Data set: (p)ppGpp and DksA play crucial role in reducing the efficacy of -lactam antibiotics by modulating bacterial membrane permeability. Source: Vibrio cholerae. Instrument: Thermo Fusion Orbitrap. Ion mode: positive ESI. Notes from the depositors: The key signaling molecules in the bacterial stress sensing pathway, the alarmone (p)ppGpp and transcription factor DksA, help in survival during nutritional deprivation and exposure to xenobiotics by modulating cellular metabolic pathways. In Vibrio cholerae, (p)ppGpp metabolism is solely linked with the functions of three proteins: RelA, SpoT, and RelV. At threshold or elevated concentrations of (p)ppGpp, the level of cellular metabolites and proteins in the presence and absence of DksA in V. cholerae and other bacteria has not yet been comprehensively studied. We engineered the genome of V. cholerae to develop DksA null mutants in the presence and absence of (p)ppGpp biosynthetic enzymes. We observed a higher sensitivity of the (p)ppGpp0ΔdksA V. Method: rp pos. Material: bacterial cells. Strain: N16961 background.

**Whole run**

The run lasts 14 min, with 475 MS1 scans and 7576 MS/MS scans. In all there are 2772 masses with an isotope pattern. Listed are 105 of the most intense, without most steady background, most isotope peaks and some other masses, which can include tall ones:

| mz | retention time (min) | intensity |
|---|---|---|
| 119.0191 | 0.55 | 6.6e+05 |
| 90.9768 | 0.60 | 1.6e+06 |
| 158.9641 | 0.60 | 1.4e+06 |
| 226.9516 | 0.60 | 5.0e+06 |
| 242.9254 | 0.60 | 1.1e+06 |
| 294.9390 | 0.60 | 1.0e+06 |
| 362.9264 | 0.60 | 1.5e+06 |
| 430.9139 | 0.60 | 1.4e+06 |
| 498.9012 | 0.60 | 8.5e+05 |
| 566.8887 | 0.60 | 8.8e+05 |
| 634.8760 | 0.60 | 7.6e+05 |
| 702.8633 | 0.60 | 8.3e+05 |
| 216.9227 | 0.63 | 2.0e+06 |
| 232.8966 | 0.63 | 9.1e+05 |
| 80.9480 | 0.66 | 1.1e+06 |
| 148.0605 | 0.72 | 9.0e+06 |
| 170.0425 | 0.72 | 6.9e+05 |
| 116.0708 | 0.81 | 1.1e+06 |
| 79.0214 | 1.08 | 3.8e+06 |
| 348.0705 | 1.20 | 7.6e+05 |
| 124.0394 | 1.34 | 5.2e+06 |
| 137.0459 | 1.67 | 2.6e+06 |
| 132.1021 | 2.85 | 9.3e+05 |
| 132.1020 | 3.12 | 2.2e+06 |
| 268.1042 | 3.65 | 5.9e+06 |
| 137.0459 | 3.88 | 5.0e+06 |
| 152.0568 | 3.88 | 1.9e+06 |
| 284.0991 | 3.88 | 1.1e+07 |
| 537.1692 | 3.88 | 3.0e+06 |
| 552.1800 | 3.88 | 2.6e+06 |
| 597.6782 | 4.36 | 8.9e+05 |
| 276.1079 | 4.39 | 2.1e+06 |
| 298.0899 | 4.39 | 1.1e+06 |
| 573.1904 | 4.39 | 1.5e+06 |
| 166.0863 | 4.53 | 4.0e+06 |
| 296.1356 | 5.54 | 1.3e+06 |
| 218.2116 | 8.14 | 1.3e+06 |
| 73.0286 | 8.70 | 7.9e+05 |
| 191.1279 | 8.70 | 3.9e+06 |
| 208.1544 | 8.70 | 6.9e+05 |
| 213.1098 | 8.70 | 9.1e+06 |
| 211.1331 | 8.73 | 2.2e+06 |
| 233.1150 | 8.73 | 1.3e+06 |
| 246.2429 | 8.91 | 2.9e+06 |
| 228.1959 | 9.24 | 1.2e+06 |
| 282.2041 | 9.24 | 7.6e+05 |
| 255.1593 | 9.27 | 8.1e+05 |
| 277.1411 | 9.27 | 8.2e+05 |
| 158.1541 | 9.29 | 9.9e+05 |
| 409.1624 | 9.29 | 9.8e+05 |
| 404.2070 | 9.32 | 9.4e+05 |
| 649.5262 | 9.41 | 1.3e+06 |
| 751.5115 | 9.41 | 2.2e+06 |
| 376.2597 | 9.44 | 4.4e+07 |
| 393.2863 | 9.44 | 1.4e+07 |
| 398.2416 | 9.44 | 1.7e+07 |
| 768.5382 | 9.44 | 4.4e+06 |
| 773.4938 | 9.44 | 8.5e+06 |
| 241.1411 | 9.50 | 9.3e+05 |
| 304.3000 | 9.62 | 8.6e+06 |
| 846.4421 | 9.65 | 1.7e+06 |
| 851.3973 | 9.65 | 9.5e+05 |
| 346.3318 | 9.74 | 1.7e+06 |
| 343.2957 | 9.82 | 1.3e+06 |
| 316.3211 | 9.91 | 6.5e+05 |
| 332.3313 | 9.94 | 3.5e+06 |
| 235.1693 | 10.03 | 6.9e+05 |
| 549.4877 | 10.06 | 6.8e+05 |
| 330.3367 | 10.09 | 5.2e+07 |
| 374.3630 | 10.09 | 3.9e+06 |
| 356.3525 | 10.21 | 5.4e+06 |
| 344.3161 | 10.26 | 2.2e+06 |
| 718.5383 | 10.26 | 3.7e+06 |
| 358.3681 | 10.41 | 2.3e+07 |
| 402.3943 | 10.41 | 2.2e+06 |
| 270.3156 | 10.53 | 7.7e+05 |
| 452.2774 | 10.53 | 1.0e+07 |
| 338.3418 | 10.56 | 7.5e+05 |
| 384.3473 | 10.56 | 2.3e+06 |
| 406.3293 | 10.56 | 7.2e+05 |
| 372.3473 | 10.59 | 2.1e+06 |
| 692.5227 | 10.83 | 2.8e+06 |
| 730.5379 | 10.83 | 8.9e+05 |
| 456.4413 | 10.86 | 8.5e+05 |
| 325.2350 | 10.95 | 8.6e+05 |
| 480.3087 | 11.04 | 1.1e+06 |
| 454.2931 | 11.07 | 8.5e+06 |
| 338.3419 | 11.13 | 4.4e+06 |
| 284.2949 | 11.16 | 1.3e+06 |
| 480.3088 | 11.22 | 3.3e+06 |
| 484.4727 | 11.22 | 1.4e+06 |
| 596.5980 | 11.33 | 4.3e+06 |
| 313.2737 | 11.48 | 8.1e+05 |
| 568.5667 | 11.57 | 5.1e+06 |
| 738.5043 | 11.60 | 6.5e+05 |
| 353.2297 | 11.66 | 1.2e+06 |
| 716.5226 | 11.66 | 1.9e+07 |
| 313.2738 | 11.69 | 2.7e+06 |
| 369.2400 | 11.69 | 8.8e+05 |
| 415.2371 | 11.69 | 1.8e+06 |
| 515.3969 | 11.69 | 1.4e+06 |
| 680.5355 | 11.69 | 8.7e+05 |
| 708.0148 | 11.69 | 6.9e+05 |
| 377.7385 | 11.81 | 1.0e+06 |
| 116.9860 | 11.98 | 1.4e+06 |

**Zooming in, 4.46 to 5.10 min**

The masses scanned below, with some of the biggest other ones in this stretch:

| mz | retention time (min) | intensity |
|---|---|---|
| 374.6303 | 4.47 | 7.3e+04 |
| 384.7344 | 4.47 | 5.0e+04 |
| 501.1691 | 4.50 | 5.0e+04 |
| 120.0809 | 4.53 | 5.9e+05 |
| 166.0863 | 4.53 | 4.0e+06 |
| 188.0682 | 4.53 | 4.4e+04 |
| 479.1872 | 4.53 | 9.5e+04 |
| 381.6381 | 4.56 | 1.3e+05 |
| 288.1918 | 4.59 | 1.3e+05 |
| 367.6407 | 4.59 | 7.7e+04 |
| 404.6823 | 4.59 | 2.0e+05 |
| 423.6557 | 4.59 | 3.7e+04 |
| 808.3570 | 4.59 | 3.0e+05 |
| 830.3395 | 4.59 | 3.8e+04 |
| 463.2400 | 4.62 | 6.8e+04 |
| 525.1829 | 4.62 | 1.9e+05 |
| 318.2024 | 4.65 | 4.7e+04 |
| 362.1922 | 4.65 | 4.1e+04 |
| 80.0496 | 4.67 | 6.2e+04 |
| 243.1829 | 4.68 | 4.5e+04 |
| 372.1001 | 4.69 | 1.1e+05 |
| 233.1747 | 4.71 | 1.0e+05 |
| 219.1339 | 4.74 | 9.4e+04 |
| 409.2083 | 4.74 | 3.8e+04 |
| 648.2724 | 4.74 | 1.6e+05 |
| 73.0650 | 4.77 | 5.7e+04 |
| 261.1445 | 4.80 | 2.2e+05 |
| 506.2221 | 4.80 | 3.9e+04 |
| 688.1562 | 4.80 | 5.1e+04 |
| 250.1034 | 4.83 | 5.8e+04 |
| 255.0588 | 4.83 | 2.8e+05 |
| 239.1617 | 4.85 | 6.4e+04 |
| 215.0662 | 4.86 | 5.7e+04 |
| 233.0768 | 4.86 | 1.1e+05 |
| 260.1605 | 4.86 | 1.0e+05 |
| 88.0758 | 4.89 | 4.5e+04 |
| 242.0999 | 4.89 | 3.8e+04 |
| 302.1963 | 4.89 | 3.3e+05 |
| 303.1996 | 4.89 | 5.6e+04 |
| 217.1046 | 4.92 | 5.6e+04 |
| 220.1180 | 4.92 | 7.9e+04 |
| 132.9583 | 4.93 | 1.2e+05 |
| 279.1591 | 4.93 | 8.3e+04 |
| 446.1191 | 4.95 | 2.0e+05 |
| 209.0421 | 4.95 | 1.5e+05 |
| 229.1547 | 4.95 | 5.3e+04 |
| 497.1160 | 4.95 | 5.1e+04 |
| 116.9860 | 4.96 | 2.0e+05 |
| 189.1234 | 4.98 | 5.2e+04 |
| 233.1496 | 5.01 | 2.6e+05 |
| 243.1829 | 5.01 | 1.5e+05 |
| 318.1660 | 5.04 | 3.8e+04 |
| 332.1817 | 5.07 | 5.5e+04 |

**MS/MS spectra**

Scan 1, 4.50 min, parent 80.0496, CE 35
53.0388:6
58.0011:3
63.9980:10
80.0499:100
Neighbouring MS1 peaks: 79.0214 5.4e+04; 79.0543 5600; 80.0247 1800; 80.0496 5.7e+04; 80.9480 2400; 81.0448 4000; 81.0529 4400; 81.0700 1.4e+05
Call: Ion formula probably C5H6N+.

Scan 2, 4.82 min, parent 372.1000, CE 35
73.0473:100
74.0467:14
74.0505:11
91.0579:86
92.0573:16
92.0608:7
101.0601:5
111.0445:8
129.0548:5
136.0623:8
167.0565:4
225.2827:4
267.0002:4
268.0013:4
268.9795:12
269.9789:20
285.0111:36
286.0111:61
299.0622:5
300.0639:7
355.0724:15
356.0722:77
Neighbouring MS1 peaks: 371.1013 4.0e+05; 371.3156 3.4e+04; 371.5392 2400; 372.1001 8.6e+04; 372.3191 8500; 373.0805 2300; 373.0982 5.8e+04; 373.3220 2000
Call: Low-mass fragments fit 136.0623 C5H6N5+, 111.0445 C6H7O2+.

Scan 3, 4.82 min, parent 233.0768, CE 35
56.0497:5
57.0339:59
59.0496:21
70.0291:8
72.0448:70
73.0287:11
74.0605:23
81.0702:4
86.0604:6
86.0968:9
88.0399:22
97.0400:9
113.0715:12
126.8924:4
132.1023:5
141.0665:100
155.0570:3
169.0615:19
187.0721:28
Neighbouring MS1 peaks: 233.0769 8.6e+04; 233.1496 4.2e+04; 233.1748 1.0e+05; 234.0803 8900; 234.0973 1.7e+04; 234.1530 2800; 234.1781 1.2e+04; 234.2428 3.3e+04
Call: Tentatively CC(NC(=O)C(=O)NC(C)C(=O)O)C(=O)O (C8H12N2O6, [M+H]+). Estimated probability 0.64. The spectrum may be mixed.
Annotated peaks: m/z 56.0497 C3H6N+; m/z 57.0339 C3H5O+; m/z 59.0496 C3H7O+; m/z 70.0291 C3H4NO+; m/z 72.0448 C3H6NO+; m/z 73.0287 C3H5O2+; m/z 74.0605 C3H8NO+; m/z 81.0702 C6H9+; m/z 86.0604 C4H8NO+; m/z 86.0968 C5H12N+; m/z 88.0399 C3H6NO2+; m/z 97.0400 C4H5N2O+; m/z 113.0715 C5H9N2O+; m/z 141.0665 C6H9N2O2+; m/z 169.0615 C7H9N2O3+; m/z 187.0721 C7H11N2O4+
Possible structures for C8H12N2O6 [M+H]+ (probability): CC(NC(=O)C(=O)NC(C)C(=O)O)C(=O)O 0.64; not listed 0.36

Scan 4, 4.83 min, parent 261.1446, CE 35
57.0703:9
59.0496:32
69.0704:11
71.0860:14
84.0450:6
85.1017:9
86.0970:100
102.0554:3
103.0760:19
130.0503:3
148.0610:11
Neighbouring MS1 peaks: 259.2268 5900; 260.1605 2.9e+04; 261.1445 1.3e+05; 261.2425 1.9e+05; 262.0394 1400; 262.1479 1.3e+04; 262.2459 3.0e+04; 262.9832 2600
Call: C11H21N2O5+; most likely C11H20N2O5 as [M+H]+. No structure assigned. Estimated probability 0.89. Likely class: Carboxylic acids and derivatives. The spectrum may be mixed.
Annotated peaks: m/z 57.0703 C4H9+; m/z 59.0496 C3H7O+; m/z 69.0704 C5H9+; m/z 71.0860 C5H11+; m/z 84.0450 C4H6NO+; m/z 85.1017 C6H13+; m/z 86.0970 C5H12N+; m/z 103.0760 C5H11O2+; m/z 148.0610 C5H10NO4+
Possible structures for C11H20N2O5 [M+H]+ (probability): Isoleucylglutamate, CCC(C)C(N)C(=O)NC(CCC(=O)O)C(=O)O 0.15; Leu-Glu, CC(C)CC(N)C(=O)NC(CCC(=O)O)C(=O)O 0.14; not listed 0.71

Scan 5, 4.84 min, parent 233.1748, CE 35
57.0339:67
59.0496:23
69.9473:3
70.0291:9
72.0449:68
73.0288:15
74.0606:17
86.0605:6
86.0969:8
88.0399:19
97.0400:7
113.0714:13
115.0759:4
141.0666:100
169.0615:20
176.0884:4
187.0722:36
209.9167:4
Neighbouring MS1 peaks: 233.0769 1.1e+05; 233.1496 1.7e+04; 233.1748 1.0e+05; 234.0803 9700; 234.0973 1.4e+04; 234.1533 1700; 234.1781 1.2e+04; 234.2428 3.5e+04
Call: The ion is C12H25O4+. A better scan would help confirm this. Much of the strong signal is not assigned to this ion. The spectrum may be mixed.

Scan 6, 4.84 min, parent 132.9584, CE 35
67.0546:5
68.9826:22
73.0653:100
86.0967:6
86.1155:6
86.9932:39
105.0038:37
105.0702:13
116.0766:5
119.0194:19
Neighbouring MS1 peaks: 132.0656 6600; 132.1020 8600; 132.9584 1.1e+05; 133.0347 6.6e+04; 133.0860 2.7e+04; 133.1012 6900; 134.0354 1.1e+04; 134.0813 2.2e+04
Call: Unknown.

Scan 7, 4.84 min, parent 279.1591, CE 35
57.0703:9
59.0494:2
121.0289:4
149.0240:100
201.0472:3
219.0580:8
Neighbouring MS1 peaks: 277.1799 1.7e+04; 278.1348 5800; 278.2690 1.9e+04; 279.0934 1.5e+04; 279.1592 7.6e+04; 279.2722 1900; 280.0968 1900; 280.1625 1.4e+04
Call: [M+H]+ of C16H22O4; probably Dibutyl phthalate, CCCCOC(=O)c1ccccc1C(=O)OCCCC or a near isomer. Estimated probability 0.82.
Annotated peaks: m/z 57.0703 C4H9+; m/z 121.0289 C7H5O2+; m/z 149.0240 C8H5O3+

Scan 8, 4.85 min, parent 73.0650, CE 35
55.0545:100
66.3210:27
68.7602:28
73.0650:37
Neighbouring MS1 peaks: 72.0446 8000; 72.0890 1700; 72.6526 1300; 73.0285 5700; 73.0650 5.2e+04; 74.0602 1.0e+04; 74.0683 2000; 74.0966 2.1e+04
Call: C4H9O+; most likely C4H8O as [M+H]+. No structure assigned. A better scan would help confirm this. Estimated probability 0.89.
Annotated peaks: m/z 55.0545 C4H7+; m/z 73.0650 precursor
Possible structures for C4H8O [M+H]+ (probability): Butanone, CCC(C)=O 0.29; 2-methylpropanal, CC(C)C=O 0.08; 3-Buten-1-ol, C=CCCO 0.06; Cyclobutanol, OC1CCC1 0.05; not listed 0.52

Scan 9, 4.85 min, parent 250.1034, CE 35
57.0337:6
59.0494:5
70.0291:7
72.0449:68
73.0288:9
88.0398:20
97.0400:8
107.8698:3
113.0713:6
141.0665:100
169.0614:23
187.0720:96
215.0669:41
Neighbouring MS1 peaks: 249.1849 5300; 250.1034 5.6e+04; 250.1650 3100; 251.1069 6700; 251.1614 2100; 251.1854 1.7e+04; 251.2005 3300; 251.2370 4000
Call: Elutes with scan 3, and the two masses fit one molecule, C8H12N2O6, as [M+H]+ there and [M+NH4]+ here. Tentatively CC(NC(=O)C(=O)NC(C)C(=O)O)C(=O)O (C8H12N2O6, [M+NH4]+). Estimated probability 0.64.
Annotated peaks: m/z 57.0337 C3H5O+; m/z 59.0494 C3H7O+; m/z 70.0291 C3H4NO+; m/z 72.0449 C3H6NO+; m/z 73.0288 C3H5O2+; m/z 88.0398 C3H6NO2+; m/z 97.0400 C4H5N2O+; m/z 113.0713 C5H9N2O+; m/z 141.0665 C6H9N2O2+; m/z 169.0614 C7H9N2O3+; m/z 187.0720 C7H11N2O4+; m/z 215.0669 C8H11N2O5+
Possible structures for C8H12N2O6 [M+NH4]+ (probability): CC(NC(=O)C(=O)NC(C)C(=O)O)C(=O)O 0.64; not listed 0.36

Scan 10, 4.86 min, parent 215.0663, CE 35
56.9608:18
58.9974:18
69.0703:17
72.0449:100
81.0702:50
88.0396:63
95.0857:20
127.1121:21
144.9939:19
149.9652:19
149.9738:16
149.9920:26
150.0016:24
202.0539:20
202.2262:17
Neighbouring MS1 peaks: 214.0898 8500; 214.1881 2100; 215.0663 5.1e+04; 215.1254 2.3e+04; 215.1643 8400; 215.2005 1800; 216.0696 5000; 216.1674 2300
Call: Ion formula probably C8H11N2O5+. Estimated probability 0.50.
Annotated peaks: m/z 69.0703 C5H9+; m/z 72.0449 C3H6NO+; m/z 81.0702 C6H9+; m/z 88.0396 C3H6NO2+; m/z 95.0857 C7H11+
Possible structures for C8H10N2O5 [M+H]+ (probability): (2,5-dioxopyrrolidin-1-yl) 2-acetamidoacetate, CC(=O)NCC(=O)ON1C(=O)CCC1=O 0.11; not listed 0.89

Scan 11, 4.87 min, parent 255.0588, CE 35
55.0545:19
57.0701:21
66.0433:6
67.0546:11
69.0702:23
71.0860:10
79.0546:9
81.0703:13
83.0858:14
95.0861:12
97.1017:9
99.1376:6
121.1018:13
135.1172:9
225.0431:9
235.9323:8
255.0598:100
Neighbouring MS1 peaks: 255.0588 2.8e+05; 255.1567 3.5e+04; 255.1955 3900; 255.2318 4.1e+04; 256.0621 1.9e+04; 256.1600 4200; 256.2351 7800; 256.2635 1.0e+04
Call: Comes out with scan 3, and together they fit one molecule, C8H12N2O6, as [M+H]+ there and [M+Na]+ here. Tentatively CC(NC(=O)C(=O)NC(C)C(=O)O)C(=O)O (C8H12N2O6, [M+Na]+). This ion alone may not settle the call. Estimated probability 0.59.
Annotated peaks: m/z 55.0545 C4H7+; m/z 57.0701 C4H9+; m/z 67.0546 C5H7+; m/z 69.0702 C5H9+; m/z 71.0860 C5H11+; m/z 79.0546 C6H7+; m/z 81.0703 C6H9+; m/z 83.0858 C6H11+; m/z 95.0861 C7H11+; m/z 255.0598 precursor

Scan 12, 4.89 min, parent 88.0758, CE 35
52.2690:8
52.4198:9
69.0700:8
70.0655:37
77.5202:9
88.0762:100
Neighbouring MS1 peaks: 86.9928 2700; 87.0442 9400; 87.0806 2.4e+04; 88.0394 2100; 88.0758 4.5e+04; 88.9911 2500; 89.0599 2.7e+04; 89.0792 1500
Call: C4H10NO+; most likely C4H9NO as [M+H]+. No structure assigned. A better scan would help confirm this. Estimated probability 0.71.
Annotated peaks: m/z 70.0655 C4H8N+; m/z 88.0762 precursor
Possible structures for C4H9NO [M+H]+ (probability): 2-(1-Aziridinyl)ethanol, OCCN1CC1 0.24; (1-methylaziridin-2-yl)methanol, CN1CC1CO 0.05; 1-(methylamino)prop-2-en-1-ol, C=CC(O)NC 0.04; not listed 0.67

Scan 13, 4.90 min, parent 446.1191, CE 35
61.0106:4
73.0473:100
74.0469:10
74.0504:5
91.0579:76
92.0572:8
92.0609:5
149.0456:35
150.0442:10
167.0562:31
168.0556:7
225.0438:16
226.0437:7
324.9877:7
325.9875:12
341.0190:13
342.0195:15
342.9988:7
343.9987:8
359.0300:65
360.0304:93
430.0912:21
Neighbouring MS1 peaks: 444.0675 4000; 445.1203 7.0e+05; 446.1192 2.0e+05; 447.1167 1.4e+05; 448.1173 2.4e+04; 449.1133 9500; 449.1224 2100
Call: Reads as siloxane background ion. Estimated probability 0.95.

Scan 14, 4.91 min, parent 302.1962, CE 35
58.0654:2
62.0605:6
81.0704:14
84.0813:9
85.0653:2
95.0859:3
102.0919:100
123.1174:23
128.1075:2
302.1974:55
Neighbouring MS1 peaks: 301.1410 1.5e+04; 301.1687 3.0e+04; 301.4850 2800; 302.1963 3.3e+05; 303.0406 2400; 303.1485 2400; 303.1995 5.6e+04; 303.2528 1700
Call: Tentatively CC1(C)CC(OC(=O)CCC(=O)O)CC(C)(C)N1CCO (C15H27NO5, [M+H]+). Estimated probability 0.64.
Annotated peaks: m/z 62.0605 C2H8NO+; m/z 81.0704 C6H9+; m/z 84.0813 C5H10N+; m/z 102.0919 C5H12NO+; m/z 123.1174 C9H15+; m/z 302.1974 precursor
Possible structures for C15H27NO5 [M+H]+ (probability): CC1(C)CC(OC(=O)CCC(=O)O)CC(C)(C)N1CCO 0.64; CC1(C)CC(O)CC(C)(C)N1CCOC(=O)CCC(=O)O 0.05; CCON1C(C)(C)CC(OC(=O)CCC(=O)O)CC1(C)C 0.04; CC(O)N1C(C)(C)CC(OC(=O)CCC(=O)O)CC1(C)C 0.03; not listed 0.24

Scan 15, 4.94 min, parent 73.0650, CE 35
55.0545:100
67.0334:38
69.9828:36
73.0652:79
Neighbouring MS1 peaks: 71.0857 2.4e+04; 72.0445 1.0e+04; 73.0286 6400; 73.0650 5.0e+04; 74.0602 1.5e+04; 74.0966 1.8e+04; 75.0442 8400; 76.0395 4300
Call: The ion is C4H9O+. Estimated probability 0.98.
Annotated peaks: m/z 55.0545 C4H7+; m/z 73.0652 precursor
Possible structures for C4H8O [M+H]+ (probability): 2-methylpropanal, CC(C)C=O 0.33; Butanone, CCC(C)=O 0.11; Butanal, CCCC=O 0.06; not listed 0.50

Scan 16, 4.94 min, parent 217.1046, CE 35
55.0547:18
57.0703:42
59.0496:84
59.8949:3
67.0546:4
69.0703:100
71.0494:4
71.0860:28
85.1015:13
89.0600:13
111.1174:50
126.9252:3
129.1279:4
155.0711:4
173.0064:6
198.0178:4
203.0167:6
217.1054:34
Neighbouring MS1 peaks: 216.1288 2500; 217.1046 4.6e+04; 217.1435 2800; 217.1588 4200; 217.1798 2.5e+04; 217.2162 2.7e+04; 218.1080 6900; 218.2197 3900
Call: Candidate ion formulas, none certain: C8H18NaO5+ 0.61. If right, neutral C8H18O5, [M+Na]+. Under C8H18NaO5+: assigned product ions: 89.0600 C4H9O2+, 85.1015 C6H13+, 71.0860 C5H11+, 69.0703 C5H9+, 67.0546 C5H7+, 59.0496 C3H7O+, 57.0703 C4H9+, 55.0547 C4H7+. The spectrum may be mixed.

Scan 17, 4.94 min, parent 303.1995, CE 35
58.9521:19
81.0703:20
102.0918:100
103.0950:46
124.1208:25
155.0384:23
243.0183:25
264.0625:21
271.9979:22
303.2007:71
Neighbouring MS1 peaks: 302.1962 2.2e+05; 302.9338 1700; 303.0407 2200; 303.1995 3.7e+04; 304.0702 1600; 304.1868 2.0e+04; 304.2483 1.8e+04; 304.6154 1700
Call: The ion is C15H28NO5+. The selected precursor is its M+1 isotope peak.

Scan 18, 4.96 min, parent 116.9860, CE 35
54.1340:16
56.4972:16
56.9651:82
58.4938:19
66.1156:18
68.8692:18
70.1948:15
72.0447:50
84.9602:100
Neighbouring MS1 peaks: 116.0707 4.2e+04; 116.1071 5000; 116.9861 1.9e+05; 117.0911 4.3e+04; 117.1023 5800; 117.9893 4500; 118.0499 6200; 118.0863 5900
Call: Reads as inorganic or metal-containing ion. A better scan would help confirm this. Estimated probability 0.78.

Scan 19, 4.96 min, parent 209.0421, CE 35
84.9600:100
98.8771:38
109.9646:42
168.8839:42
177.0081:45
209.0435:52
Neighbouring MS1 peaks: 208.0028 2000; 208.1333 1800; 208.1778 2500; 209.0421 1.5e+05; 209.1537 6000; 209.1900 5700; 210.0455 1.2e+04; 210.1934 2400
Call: Reads as inorganic or metal-containing ion. Estimated probability 0.65.

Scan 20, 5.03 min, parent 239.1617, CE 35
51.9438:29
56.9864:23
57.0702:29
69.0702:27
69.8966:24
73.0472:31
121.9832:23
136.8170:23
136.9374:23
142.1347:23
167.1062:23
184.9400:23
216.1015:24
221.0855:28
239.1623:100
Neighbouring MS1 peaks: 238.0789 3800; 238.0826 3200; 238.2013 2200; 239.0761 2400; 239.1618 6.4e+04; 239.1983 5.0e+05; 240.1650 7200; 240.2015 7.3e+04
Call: Reads as siloxane background ion. A better scan would help confirm this. Estimated probability 0.93. The spectrum may be mixed.

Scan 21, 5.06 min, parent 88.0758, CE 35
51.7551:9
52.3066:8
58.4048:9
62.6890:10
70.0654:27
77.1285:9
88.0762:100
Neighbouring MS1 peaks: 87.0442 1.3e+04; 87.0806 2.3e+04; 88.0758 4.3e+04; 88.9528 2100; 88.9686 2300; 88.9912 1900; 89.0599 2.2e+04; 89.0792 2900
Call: The ion is C4H10NO+. A better scan would help confirm this.

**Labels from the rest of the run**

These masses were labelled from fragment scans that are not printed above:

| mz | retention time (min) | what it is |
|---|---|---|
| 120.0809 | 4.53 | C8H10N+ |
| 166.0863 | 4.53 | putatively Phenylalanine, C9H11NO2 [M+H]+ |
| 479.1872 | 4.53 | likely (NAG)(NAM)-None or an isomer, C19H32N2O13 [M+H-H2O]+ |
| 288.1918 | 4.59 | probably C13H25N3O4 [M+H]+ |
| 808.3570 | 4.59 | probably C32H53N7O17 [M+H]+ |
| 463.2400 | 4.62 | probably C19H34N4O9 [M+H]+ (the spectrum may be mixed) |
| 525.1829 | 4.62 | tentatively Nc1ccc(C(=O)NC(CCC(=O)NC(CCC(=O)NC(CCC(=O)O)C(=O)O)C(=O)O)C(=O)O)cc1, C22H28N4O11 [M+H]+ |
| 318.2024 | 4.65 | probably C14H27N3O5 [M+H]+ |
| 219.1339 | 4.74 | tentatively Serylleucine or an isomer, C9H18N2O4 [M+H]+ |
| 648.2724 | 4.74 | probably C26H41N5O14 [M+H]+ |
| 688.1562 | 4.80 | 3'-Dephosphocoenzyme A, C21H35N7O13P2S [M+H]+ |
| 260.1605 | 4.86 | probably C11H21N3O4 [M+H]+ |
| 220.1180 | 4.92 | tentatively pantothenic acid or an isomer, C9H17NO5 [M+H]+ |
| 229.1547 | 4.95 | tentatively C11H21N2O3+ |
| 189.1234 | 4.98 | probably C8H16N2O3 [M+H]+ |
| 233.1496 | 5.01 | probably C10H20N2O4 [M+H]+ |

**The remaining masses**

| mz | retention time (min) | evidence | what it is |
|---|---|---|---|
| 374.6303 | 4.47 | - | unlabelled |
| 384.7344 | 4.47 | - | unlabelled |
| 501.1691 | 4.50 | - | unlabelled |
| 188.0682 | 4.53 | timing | probably [M+Na]+ of the molecule that gives 166.0863 (putatively Phenylalanine) |
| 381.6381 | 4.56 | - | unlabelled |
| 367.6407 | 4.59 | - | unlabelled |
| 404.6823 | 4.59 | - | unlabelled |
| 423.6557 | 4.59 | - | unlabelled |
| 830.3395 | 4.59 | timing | probably [M+Na]+ of the molecule that gives 808.3570 (C32H53N7O17) |
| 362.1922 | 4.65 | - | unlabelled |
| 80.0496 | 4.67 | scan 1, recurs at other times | tentatively C5H6N+ (perhaps background, or a peak's tail) |
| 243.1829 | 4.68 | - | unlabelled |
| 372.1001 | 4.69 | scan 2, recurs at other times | unlabelled (perhaps background, or a peak's tail) |
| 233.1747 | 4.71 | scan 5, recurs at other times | probably C12H25O4+ (the spectrum may be mixed) (perhaps background, or a peak's tail) |
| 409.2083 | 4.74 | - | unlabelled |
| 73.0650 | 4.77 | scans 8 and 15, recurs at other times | probably C4H8O [M+H]+ (perhaps background, or a peak's tail) |
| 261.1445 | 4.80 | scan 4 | probably C11H20N2O5 [M+H]+ (the spectrum may be mixed) |
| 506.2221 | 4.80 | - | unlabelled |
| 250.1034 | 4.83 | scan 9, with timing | probably [M+NH4]+ of the molecule that gives 255.0588 (tentatively CC(NC(=O)C(=O)NC(C)C(=O)O)C(=O)O) |
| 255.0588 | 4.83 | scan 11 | tentatively CC(NC(=O)C(=O)NC(C)C(=O)O)C(=O)O, C8H12N2O6 [M+Na]+ |
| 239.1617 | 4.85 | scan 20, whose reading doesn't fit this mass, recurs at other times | unlabelled (perhaps background, or a peak's tail) |
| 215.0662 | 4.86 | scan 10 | tentatively C8H11N2O5+ |
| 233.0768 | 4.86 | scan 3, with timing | probably [M+H]+ of the molecule that gives 255.0588 (tentatively CC(NC(=O)C(=O)NC(C)C(=O)O)C(=O)O) |
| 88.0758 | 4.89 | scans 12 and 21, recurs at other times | probably C4H9NO [M+H]+ (perhaps background, or a peak's tail) |
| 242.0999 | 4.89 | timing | probably [M+Na]+ of the molecule that gives 220.1180 (tentatively pantothenic acid or an isomer) |
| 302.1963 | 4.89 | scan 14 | tentatively CC1(C)CC(OC(=O)CCC(=O)O)CC(C)(C)N1CCO, C15H27NO5 [M+H]+, usually a lab contaminant |
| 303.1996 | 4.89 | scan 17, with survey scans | probably an isotope peak of 302.1963 |
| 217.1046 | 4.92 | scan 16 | unlabelled |
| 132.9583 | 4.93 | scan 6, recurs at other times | unlabelled (perhaps background, or a peak's tail) |
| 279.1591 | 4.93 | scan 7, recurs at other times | likely Dibutyl phthalate or an isomer, C16H22O4 [M+H]+, usually a lab contaminant (perhaps background, or a peak's tail) |
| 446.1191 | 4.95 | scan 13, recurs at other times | probably a siloxane background ion (perhaps background, or a peak's tail) |
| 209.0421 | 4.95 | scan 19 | probably an inorganic or metal-containing ion |
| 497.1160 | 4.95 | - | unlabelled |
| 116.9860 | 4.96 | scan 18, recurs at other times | probably an inorganic or metal-containing ion (perhaps background, or a peak's tail) |
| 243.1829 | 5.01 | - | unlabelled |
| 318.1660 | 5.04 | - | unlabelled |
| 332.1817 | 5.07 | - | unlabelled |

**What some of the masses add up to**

- At 4.53 min, 2 masses probably come from one molecule, putatively Phenylalanine (C9H11NO2): 166.0863 [M+H]+ and 188.0682 [M+Na]+.
- At 4.59 min, 2 masses probably come from one molecule, C32H53N7O17: 808.3570 [M+H]+ and 830.3395 [M+Na]+.
- At 4.83 min, 3 masses probably come from one molecule, tentatively CC(NC(=O)C(=O)NC(C)C(=O)O)C(=O)O (C8H12N2O6): 255.0588 [M+Na]+, 233.0768 [M+H]+ and 250.1034 [M+NH4]+.
- At 4.92 min, 2 masses probably come from one molecule, tentatively pantothenic acid or an isomer (C9H17NO5): 220.1180 [M+H]+ and 242.0999 [M+Na]+.